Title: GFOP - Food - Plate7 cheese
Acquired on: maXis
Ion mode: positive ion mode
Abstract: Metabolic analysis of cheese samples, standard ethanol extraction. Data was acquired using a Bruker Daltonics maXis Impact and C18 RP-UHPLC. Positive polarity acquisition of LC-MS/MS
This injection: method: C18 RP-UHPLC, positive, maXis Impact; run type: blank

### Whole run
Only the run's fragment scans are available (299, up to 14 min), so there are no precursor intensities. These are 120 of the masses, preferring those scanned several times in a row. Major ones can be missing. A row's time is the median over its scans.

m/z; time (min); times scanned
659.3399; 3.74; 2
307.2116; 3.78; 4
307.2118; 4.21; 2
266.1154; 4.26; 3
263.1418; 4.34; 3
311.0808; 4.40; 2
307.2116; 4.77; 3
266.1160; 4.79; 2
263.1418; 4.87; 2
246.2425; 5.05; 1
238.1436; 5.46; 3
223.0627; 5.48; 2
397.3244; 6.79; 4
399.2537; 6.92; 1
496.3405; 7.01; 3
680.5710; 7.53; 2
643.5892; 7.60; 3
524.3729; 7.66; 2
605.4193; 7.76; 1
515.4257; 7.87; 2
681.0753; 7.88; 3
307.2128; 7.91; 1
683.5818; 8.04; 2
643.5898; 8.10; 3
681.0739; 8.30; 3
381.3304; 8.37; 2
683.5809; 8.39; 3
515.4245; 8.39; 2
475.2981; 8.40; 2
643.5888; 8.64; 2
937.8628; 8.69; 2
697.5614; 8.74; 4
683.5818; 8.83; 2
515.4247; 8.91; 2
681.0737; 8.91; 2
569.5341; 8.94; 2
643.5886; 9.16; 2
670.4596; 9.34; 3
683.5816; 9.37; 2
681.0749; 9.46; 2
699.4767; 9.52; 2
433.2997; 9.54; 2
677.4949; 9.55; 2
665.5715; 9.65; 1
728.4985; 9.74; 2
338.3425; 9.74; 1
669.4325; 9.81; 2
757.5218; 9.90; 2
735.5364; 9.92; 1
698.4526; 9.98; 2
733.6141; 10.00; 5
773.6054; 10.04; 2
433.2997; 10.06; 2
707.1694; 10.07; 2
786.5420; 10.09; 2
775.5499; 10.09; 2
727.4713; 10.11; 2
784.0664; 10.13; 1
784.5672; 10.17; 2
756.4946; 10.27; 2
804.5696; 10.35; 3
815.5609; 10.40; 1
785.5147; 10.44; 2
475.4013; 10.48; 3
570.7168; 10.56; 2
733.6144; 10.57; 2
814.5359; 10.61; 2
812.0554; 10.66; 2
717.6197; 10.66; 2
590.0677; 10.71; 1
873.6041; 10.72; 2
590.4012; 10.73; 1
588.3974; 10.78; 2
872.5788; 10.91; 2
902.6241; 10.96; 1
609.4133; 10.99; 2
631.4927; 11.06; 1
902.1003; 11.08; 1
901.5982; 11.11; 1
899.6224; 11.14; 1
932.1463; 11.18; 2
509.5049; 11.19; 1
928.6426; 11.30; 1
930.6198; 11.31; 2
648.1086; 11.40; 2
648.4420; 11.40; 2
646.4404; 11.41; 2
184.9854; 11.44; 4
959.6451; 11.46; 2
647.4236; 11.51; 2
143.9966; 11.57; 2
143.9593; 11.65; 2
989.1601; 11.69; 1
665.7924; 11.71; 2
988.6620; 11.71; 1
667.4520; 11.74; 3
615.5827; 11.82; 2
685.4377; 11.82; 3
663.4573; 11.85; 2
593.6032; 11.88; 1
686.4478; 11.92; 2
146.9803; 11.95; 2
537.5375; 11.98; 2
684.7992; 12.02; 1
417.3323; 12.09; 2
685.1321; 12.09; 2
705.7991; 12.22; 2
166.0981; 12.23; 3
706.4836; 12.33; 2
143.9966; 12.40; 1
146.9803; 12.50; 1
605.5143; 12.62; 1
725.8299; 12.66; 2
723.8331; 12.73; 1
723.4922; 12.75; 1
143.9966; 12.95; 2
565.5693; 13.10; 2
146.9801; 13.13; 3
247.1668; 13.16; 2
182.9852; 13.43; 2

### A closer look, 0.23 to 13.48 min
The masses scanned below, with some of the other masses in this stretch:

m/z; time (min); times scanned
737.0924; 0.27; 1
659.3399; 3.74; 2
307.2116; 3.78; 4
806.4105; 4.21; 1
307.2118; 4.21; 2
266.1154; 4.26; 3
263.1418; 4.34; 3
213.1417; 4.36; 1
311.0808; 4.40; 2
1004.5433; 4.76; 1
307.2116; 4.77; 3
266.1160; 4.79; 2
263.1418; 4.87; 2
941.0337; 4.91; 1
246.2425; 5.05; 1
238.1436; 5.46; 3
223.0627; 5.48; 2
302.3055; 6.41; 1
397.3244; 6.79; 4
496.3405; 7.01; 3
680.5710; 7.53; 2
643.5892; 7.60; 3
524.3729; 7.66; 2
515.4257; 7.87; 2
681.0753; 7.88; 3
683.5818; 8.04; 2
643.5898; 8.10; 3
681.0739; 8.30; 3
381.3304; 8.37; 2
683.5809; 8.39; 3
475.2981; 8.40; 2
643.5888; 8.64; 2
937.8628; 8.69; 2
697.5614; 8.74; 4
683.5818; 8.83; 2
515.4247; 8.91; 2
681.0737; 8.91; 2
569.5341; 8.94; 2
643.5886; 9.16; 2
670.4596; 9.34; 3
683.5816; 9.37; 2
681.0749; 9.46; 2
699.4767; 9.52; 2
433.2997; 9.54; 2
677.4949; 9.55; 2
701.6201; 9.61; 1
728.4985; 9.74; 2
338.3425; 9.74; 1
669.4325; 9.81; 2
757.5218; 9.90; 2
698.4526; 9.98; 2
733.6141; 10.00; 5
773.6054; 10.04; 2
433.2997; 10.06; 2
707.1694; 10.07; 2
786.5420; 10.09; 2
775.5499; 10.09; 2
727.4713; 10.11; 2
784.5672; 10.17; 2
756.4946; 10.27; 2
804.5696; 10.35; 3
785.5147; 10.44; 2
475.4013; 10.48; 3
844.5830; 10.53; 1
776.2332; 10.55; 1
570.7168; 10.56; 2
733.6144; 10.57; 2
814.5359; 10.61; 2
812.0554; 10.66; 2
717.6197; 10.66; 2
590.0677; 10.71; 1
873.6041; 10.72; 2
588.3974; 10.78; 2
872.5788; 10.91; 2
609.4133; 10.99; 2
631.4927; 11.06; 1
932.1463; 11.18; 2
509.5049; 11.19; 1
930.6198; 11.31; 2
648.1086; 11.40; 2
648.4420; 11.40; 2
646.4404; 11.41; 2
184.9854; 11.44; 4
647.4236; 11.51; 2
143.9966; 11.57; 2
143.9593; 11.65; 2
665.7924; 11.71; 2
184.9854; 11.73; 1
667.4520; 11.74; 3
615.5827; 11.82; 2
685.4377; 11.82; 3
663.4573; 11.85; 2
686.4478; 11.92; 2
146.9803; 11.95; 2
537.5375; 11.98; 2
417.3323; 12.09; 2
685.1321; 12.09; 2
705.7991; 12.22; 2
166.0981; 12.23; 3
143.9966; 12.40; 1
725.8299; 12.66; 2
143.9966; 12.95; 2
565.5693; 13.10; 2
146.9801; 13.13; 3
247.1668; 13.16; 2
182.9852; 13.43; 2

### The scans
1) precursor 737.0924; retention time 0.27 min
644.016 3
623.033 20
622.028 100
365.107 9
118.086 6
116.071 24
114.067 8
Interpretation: Low-mass fragments fit 118.086 C5H12NO2+, 116.071 C5H10NO2+. No formula scored well. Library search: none.

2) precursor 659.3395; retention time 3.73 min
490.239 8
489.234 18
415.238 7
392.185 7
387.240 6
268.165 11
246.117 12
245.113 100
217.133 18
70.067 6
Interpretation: Likely CC(NC(=O)C(N)C(C)C)C(=O)N1CCCC1C(=O)NC(Cc1ccccc1)C(=O)N1CCCC1C(=O)NC(CCC(=O)O)C(=O)O or a close isomer (C32H46N6O9, [M+H]+). Estimated probability 0.79. Class: Carboxylic acids and derivatives.
Peak formulas, by exact mass: 217.133 C13H17N2O+ | 268.165 C13H22N3O3+ | 392.185 C24H26NO4+ | 489.234 C24H33N4O7+ (C8H14N2O2 lost)

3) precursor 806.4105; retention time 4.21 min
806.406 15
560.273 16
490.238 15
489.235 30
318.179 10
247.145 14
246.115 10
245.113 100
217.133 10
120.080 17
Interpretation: [M+H]+ of C41H55N7O10; a weak lead is CC(NC(=O)C(NC(=O)C(N)Cc1ccccc1)C(C)C)C(=O)N1CCCC1C(=O)NC(Cc1ccccc1)C(=O)N1CCCC1C(=O)NC(CCC(=O)O)C(=O)O or something close to it. Estimated probability 0.59. Class: Carboxylic acids and derivatives.
Peak formulas, by exact mass: 120.080 C8H10N+ | 217.133 C13H17N2O+ | 247.145 C14H19N2O2+ | 489.235 C24H33N4O7+ | 806.406 C41H56N7O10+ precursor

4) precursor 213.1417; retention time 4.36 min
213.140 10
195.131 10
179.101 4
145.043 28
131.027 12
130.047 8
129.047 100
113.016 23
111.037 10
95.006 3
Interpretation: Candidate ion formulas, none certain: C11H21N2S+ 0.16. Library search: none.

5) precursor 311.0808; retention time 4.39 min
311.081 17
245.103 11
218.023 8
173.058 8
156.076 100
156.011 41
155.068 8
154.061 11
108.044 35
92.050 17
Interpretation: [M+H]+ of C12H14N4O4S, probably Sulfadimethoxine, COc1cc(NS(=O)(=O)c2ccc(N)cc2)nc(OC)n1. Estimated probability 0.79. Class: Benzene and substituted derivatives.
Ranked candidates for C12H14N4O4S [M+H]+: Sulfadimethoxine, COc1cc(NS(=O)(=O)c2ccc(N)cc2)nc(OC)n1 79% | sulphamoprine, COc1cc(OC)nc(NS(=O)(=O)c2ccc(N)cc2)n1 9% | Sulfadoxine, COc1ncnc(NS(=O)(=O)c2ccc(N)cc2)c1OC 5% | none of these 7%
Peak formulas, by exact mass: 92.050 C6H6N+ | 108.044 C6H6NO+ | 154.061 C6H8N3O2+ (C6H7NO2S lost) | 156.011 C6H6NO2S+ (C6H9N3O2 lost) | 156.076 C6H10N3O2+ (C6H5NO2S lost) | 218.023 C6H8N3O4S+ (C6H7N lost) | 245.103 C12H13N4O2+ (H2O2S lost) | 311.081 C12H15N4O4S+ precursor

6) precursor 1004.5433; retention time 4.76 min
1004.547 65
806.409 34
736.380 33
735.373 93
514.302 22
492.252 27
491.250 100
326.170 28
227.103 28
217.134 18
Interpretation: Ion formula probably C51H74N9O12+. Estimated probability 0.58.
Peak formulas, by exact mass: 217.134 C13H17N2O+ | 1004.547 C51H74N9O12+ precursor

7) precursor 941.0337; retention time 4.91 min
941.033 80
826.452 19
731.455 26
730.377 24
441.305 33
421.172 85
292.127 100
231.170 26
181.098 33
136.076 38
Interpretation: Low-mass fragments fit 136.076 C8H10NO+. No formula scored well. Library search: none.

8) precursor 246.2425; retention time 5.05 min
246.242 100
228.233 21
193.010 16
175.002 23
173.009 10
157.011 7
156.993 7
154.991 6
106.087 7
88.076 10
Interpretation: The ion is C14H32NO2+.

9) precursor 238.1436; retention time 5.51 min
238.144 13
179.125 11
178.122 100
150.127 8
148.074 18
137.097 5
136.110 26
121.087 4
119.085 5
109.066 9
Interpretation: Ion C13H20NO3+, likely [M+H]+ of C13H19NO3; structure open. This scan alone may not settle the call. Estimated probability 0.82.
Peak formulas, by exact mass: 119.085 C9H11+ (C4H9NO3 lost) | 137.097 C9H13O+ (C4H7NO2 lost) | 150.127 C10H16N+ (C3H4O3 lost) | 178.122 C11H16NO+ (C2H4O2 lost) | 238.144 C13H20NO3+ precursor

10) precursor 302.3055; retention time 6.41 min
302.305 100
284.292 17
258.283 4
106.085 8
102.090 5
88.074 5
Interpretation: The ion is C18H40NO2+. This scan alone may not settle the call.

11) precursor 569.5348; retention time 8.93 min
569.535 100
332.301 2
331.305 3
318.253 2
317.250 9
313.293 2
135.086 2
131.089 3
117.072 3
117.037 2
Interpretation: No formula scored well. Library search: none.

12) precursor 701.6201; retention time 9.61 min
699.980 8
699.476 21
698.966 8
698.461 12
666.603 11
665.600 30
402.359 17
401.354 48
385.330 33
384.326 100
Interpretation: Ion formula probably C44H81N2O4+. Estimated probability 0.67. Class: Fatty Acyls.
Ranked candidates for C44H80N2O4 [M+H]+: CCCCCCC(O)CCCCCCCCCCC(=O)NCc1cccc(CNC(=O)CCCCCCCCCCC(O)CCCCCC)c1 28% | CCCCCCC(O)CCCCCCCCCCC(=O)NCc1ccc(CNC(=O)CCCCCCCCCCC(O)CCCCCC)cc1 17% | CCCCCCCC(O)CCCCCCCCCC(=O)NCc1cccc(CNC(=O)CCCCCCCCCC(O)CCCCCCC)c1 3% | none of these 52%
Peak formulas, by exact mass: 384.326 C26H42NO+ | 401.354 C26H45N2O+ | 665.600 C44H77N2O2+ (2 H2O lost)

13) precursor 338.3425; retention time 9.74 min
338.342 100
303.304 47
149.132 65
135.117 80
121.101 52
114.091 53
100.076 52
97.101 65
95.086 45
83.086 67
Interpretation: Ion C22H44NO+, likely [M+H]+ of C22H43NO; structure open. Estimated probability 0.97. Class: Fatty Acyls.
Peak formulas, by exact mass: 83.086 C6H11+ | 95.086 C7H11+ | 97.101 C7H13+ | 100.076 C5H10NO+ | 114.091 C6H12NO+ | 121.101 C9H13+ | 135.117 C10H15+ | 149.132 C11H17+ | 303.304 C22H39+ (H2O + NH3 lost) | 338.342 C22H44NO+ precursor

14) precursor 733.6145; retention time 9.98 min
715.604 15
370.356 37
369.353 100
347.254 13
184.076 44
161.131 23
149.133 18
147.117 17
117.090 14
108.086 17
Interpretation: Mass differences fit H2O to 715.604. Low-mass fragments fit 149.133 C11H17+, 147.117 C11H15+. No formula scored well. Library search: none.

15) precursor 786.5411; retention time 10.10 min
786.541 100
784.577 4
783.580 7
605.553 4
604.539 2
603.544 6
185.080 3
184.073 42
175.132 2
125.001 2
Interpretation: Ion formula probably C46H77NO7P+. This scan alone may not settle the call. Estimated probability 0.71.
Peak formulas, by exact mass: 125.001 C2H6O4P+ | 184.073 C5H15NO4P+ | 786.541 C46H77NO7P+ precursor

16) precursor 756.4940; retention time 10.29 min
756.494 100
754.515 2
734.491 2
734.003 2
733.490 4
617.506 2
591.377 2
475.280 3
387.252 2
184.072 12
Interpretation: Probably LPC 36:10, C44H70NO7P, as [M+H]+. This scan alone may not settle the call. Estimated probability 0.75.
Peak formulas, by exact mass: 184.072 C5H15NO4P+ | 475.280 C24H44O7P+ | 591.377 C34H56O6P+ (C10H15NO lost) | 756.494 C44H71NO7P+ precursor

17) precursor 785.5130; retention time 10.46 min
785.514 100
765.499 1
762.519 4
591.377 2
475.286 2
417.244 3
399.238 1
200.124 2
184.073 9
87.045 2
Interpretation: Low-mass fragments fit 87.045 C4H7O2+. No formula scored well. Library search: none.

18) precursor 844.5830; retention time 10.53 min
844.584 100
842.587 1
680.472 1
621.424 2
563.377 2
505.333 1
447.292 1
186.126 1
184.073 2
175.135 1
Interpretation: Ion formula probably C47H84NNaO8P+. This scan alone may not settle the call. Estimated probability 0.80.
Peak formulas, by exact mass: 175.135 C12H17N+• | 186.126 C11H17NNa+ | 505.333 C29H48NO4P+• | 844.584 C47H84NNaO8P+ precursor

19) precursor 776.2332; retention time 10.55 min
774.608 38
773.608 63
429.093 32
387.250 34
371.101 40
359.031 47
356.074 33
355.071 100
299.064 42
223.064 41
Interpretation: Likely siloxane background ion. Estimated probability 0.95.

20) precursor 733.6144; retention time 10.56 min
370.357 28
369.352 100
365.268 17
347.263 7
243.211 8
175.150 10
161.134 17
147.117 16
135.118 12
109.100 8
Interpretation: Low-mass fragments fit 147.117 C11H15+, 135.118 C10H15+, 109.100 C8H13+. No formula scored well. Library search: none.

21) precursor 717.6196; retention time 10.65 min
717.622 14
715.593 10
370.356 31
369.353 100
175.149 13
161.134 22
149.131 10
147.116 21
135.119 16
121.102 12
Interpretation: [M+H]+ of C49H80O3; a weak lead is CCCCCc1oc(C=CCCCCCCCCC(=O)OC2CCC3(C)C(=CCC4C3CCC3(C)C(C(C)CCCC(C)C)CCC43)C2)c(C)c1C or something close to it. Estimated probability 0.50.
Ranked candidates for C49H80O3 [M+H]+: CCCCCc1oc(C=CCCCCCCCCC(=O)OC2CCC3(C)C(=CCC4C3CCC3(C)C(C(C)CCCC(C)C)CCC43)C2)c(C)c1C 40% | CCCC=Cc1oc(CCCCCCCCCCC(=O)OC2CCC3(C)C(=CCC4C3CCC3(C)C(C(C)CCCC(C)C)CCC43)C2)c(C)c1C 27% | none of these 33%
Peak formulas, by exact mass: 121.102 C9H13+ | 147.116 C11H15+ | 175.149 C13H19+ | 369.353 C27H45+ | 717.622 C49H81O3+ precursor

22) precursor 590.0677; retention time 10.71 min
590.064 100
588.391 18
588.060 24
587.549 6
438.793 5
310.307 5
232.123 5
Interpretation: Likely inorganic or metal-containing ion. This scan alone may not settle the call. Estimated probability 0.77.

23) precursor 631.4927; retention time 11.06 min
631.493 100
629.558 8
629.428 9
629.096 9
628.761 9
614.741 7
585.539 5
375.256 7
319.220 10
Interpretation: Ion formula probably C37H68NaO6+.

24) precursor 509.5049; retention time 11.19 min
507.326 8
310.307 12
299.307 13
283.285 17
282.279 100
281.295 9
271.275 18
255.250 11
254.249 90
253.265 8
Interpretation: [M+H]+ of C32H64N2O2; a weak lead is N-[2-(tetradecanoylamino)ethyl]hexadecanamide, CCCCCCCCCCCCCCCC(=O)NCCNC(=O)CCCCCCCCCCCCC or something close to it. Estimated probability 0.50. Class: Fatty Acyls.
Peak formulas, by exact mass: 253.265 C16H33N2+ | 254.249 C16H32NO+ | 271.275 C16H35N2O+ | 281.295 C18H37N2+ | 282.279 C18H36NO+ | 299.307 C18H39N2O+

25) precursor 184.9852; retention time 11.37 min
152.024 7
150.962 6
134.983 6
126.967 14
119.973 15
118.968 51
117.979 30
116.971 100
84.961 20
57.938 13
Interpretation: Likely inorganic or metal-containing ion. Estimated probability 0.80.

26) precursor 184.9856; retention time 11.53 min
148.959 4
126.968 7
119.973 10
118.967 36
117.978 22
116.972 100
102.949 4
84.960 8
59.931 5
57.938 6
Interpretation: Likely inorganic or metal-containing ion. Estimated probability 0.80.

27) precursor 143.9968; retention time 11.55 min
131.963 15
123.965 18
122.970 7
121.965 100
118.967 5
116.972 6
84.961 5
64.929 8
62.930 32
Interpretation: Likely inorganic or metal-containing ion. Estimated probability 0.80.

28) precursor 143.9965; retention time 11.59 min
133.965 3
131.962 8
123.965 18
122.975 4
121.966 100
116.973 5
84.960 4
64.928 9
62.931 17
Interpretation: Likely inorganic or metal-containing ion. Estimated probability 0.80.

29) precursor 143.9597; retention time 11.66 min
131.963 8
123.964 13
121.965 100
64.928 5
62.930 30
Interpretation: Likely inorganic or metal-containing ion. Estimated probability 0.80.

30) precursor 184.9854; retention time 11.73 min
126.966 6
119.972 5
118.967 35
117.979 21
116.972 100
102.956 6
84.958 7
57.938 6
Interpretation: Likely inorganic or metal-containing ion. Estimated probability 0.80.

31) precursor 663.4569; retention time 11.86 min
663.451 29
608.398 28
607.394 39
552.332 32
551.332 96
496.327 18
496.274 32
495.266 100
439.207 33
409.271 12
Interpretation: [M+H]+ of C42H63O4P, probably Tris(2,4-di-tert-butylphenyl)phosphate, CC(C)(C)c1ccc(OP(=O)(Oc2ccc(C(C)(C)C)cc2C(C)(C)C)Oc2ccc(C(C)(C)C)cc2C(C)(C)C)c(C(C)(C)C)c1.

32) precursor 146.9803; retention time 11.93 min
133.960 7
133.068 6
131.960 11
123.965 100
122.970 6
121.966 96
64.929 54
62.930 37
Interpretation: Likely inorganic or metal-containing ion. Estimated probability 0.80.

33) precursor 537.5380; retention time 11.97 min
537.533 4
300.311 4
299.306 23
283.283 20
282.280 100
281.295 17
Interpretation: [M+H]+ of C34H68N2O2; a weak lead is N-[2-(hexadecanoylamino)ethyl]hexadecanamide, CCCCCCCCCCCCCCCC(=O)NCCNC(=O)CCCCCCCCCCCCCCC or something close to it. Estimated probability 0.68. Class: Fatty Acyls.
Peak formulas, by exact mass: 281.295 C18H37N2+ | 282.280 C18H36NO+ | 299.306 C18H39N2O+ | 537.533 C34H69N2O2+ precursor

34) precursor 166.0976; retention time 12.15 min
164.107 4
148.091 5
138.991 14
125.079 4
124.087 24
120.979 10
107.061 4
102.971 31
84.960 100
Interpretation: Ion formula probably C8H12N3O+. This spectrum alone may not be enough to confirm it. Some main peaks are unassigned, so the spectrum may be mixed.

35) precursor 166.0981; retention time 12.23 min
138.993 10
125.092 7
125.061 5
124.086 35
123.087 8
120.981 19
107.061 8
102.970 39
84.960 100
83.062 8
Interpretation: Ion formula probably C8H12N3O+. This spectrum alone may not be enough to confirm it. Some main peaks are unassigned, so the spectrum may be mixed.

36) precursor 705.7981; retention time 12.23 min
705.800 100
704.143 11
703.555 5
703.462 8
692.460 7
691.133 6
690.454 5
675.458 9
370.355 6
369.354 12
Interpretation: No formula scored well. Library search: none.

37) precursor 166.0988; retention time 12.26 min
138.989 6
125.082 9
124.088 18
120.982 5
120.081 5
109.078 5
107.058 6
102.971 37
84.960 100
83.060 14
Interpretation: Ion formula probably C8H12N3O+. Some main peaks are unassigned, so the spectrum may be mixed.

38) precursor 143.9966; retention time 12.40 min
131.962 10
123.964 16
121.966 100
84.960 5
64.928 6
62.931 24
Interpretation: Likely inorganic or metal-containing ion. Estimated probability 0.80.

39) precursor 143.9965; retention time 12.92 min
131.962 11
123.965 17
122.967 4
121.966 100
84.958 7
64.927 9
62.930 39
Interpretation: Likely inorganic or metal-containing ion. Estimated probability 0.80.

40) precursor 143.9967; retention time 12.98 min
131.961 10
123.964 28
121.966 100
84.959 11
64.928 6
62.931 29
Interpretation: Likely inorganic or metal-containing ion. Estimated probability 0.80.

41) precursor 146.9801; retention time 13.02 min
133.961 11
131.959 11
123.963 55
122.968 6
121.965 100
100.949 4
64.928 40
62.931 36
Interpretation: Likely inorganic or metal-containing ion. Estimated probability 0.80.

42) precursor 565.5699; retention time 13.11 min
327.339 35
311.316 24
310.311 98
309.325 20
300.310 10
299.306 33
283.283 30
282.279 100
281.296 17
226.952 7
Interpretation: [M+H]+ of C36H72N2O2; a weak lead is N-[2-(hexadecanoylamino)ethyl]octadecanamide, CCCCCCCCCCCCCCCCCC(=O)NCCNC(=O)CCCCCCCCCCCCCCC or something close to it. Estimated probability 0.58. Class: Fatty Acyls.
Peak formulas, by exact mass: 281.296 C18H37N2+ | 282.279 C18H36NO+ | 299.306 C18H39N2O+ | 309.325 C20H41N2+ | 310.311 C20H40NO+

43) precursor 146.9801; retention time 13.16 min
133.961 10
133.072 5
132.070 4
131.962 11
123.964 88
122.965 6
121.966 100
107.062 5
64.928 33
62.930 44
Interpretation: Likely inorganic or metal-containing ion. Estimated probability 0.80.

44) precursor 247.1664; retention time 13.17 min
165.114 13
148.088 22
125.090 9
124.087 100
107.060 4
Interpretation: Ion formula probably C12H19N6+. Estimated probability 0.74.
Peak formulas, by exact mass: 107.060 C6H7N2+ (C6H12N4 lost) | 124.087 C6H10N3+ (C6H9N3 lost) | 148.088 C8H10N3+ (C4H9N3 lost)

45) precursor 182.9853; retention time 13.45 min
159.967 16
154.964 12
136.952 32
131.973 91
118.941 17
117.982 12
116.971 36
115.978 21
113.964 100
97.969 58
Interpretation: Likely inorganic or metal-containing ion. Estimated probability 0.80.

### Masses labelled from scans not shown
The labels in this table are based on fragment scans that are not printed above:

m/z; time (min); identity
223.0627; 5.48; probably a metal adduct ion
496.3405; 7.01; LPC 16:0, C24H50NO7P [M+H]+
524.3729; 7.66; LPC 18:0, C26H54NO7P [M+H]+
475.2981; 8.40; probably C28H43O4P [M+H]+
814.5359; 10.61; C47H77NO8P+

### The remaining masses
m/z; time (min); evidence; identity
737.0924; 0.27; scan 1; unknown
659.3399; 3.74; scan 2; likely CC(NC(=O)C(N)C(C)C)C(=O)N1CCCC1C(=O)NC(Cc1ccccc1)C(=O)N1CCCC1C(=O)NC(CCC(=O)O)C(=O)O or an isomer, C32H46N6O9 [M+H]+
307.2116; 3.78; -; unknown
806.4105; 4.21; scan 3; tentatively CC(NC(=O)C(NC(=O)C(N)Cc1ccccc1)C(C)C)C(=O)N1CCCC1C(=O)NC(Cc1ccccc1)C(=O)N1CCCC1C(=O)NC(CCC(=O)O)C(=O)O or an isomer, C41H55N7O10 [M+H]+
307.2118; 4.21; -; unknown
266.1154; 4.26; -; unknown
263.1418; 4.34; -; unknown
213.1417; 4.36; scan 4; unknown
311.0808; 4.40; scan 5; likely Sulfadimethoxine, C12H14N4O4S [M+H]+, often an added standard
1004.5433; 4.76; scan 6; tentatively C51H74N9O12+
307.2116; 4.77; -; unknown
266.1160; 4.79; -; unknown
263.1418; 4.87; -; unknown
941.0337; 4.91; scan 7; unknown
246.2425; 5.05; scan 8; probably C14H32NO2+
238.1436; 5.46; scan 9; probably C13H19NO3 [M+H]+
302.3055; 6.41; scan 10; probably C18H40NO2+
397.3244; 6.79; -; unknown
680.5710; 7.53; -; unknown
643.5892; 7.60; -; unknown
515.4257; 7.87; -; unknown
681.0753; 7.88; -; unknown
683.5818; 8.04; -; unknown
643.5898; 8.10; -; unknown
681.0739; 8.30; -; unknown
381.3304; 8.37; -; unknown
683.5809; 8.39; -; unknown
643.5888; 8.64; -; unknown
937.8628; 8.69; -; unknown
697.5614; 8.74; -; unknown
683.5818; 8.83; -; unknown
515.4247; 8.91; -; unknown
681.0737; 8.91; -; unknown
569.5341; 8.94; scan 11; unknown
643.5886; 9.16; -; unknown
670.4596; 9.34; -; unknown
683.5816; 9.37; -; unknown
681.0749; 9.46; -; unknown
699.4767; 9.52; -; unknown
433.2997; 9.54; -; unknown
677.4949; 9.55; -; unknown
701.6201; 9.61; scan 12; tentatively C44H81N2O4+
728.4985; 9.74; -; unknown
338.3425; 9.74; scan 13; probably C22H43NO [M+H]+
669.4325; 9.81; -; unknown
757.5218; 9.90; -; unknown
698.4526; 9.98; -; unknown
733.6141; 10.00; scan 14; unknown
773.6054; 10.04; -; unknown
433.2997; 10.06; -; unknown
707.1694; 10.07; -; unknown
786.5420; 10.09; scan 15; tentatively C46H77NO7P+
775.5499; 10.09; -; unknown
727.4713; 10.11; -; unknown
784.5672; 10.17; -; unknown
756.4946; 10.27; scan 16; likely LPC 36:10, C44H70NO7P [M+H]+
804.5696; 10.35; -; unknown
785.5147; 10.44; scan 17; unknown
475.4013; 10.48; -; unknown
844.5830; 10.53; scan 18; tentatively C47H84NNaO8P+
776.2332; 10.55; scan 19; probably a siloxane background ion
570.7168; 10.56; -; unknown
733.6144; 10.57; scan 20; unknown
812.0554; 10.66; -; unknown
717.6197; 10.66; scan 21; tentatively CCCCCc1oc(C=CCCCCCCCCC(=O)OC2CCC3(C)C(=CCC4C3CCC3(C)C(C(C)CCCC(C)C)CCC43)C2)c(C)c1C or an isomer, C49H80O3 [M+H]+
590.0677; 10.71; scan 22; probably an inorganic or metal-containing ion
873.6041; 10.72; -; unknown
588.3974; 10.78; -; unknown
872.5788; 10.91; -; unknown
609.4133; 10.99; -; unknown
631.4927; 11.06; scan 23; tentatively C37H68NaO6+
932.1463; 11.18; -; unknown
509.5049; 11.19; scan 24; tentatively N-[2-(tetradecanoylamino)ethyl]hexadecanamide or an isomer, C32H64N2O2 [M+H]+, usually a lab contaminant
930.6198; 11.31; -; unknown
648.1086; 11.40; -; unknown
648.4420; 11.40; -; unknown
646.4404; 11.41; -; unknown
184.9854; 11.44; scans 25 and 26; probably an inorganic or metal-containing ion
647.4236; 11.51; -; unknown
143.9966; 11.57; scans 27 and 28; probably an inorganic or metal-containing ion
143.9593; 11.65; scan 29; probably an inorganic or metal-containing ion
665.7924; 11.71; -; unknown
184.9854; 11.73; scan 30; probably an inorganic or metal-containing ion
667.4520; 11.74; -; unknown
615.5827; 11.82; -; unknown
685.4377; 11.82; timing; probably [M+Na]+ of the molecule that gives 663.4573 (likely Tris(2,4-di-tert-butylphenyl)phosphate), usually a lab contaminant
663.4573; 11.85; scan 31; likely Tris(2,4-di-tert-butylphenyl)phosphate, C42H63O4P [M+H]+, usually a lab contaminant
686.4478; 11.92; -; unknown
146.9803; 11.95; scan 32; probably an inorganic or metal-containing ion
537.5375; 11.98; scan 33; tentatively N-[2-(hexadecanoylamino)ethyl]hexadecanamide or an isomer, C34H68N2O2 [M+H]+, usually a lab contaminant
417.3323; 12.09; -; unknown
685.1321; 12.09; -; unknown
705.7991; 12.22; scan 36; unknown
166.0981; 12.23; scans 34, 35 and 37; tentatively C8H12N3O+ (the spectrum may be mixed)
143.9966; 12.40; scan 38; probably an inorganic or metal-containing ion
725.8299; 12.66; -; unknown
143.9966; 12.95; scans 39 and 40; probably an inorganic or metal-containing ion
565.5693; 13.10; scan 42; tentatively N-[2-(hexadecanoylamino)ethyl]octadecanamide or an isomer, C36H72N2O2 [M+H]+, usually a lab contaminant
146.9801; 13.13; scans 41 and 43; probably an inorganic or metal-containing ion
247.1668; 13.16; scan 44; tentatively C12H19N6+
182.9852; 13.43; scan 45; probably an inorganic or metal-containing ion

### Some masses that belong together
- At 11.85 min, 2 masses probably come from one molecule, likely Tris(2,4-di-tert-butylphenyl)phosphate (C42H63O4P), usually a lab contaminant: 663.4573 [M+H]+ and 685.4377 [M+Na]+.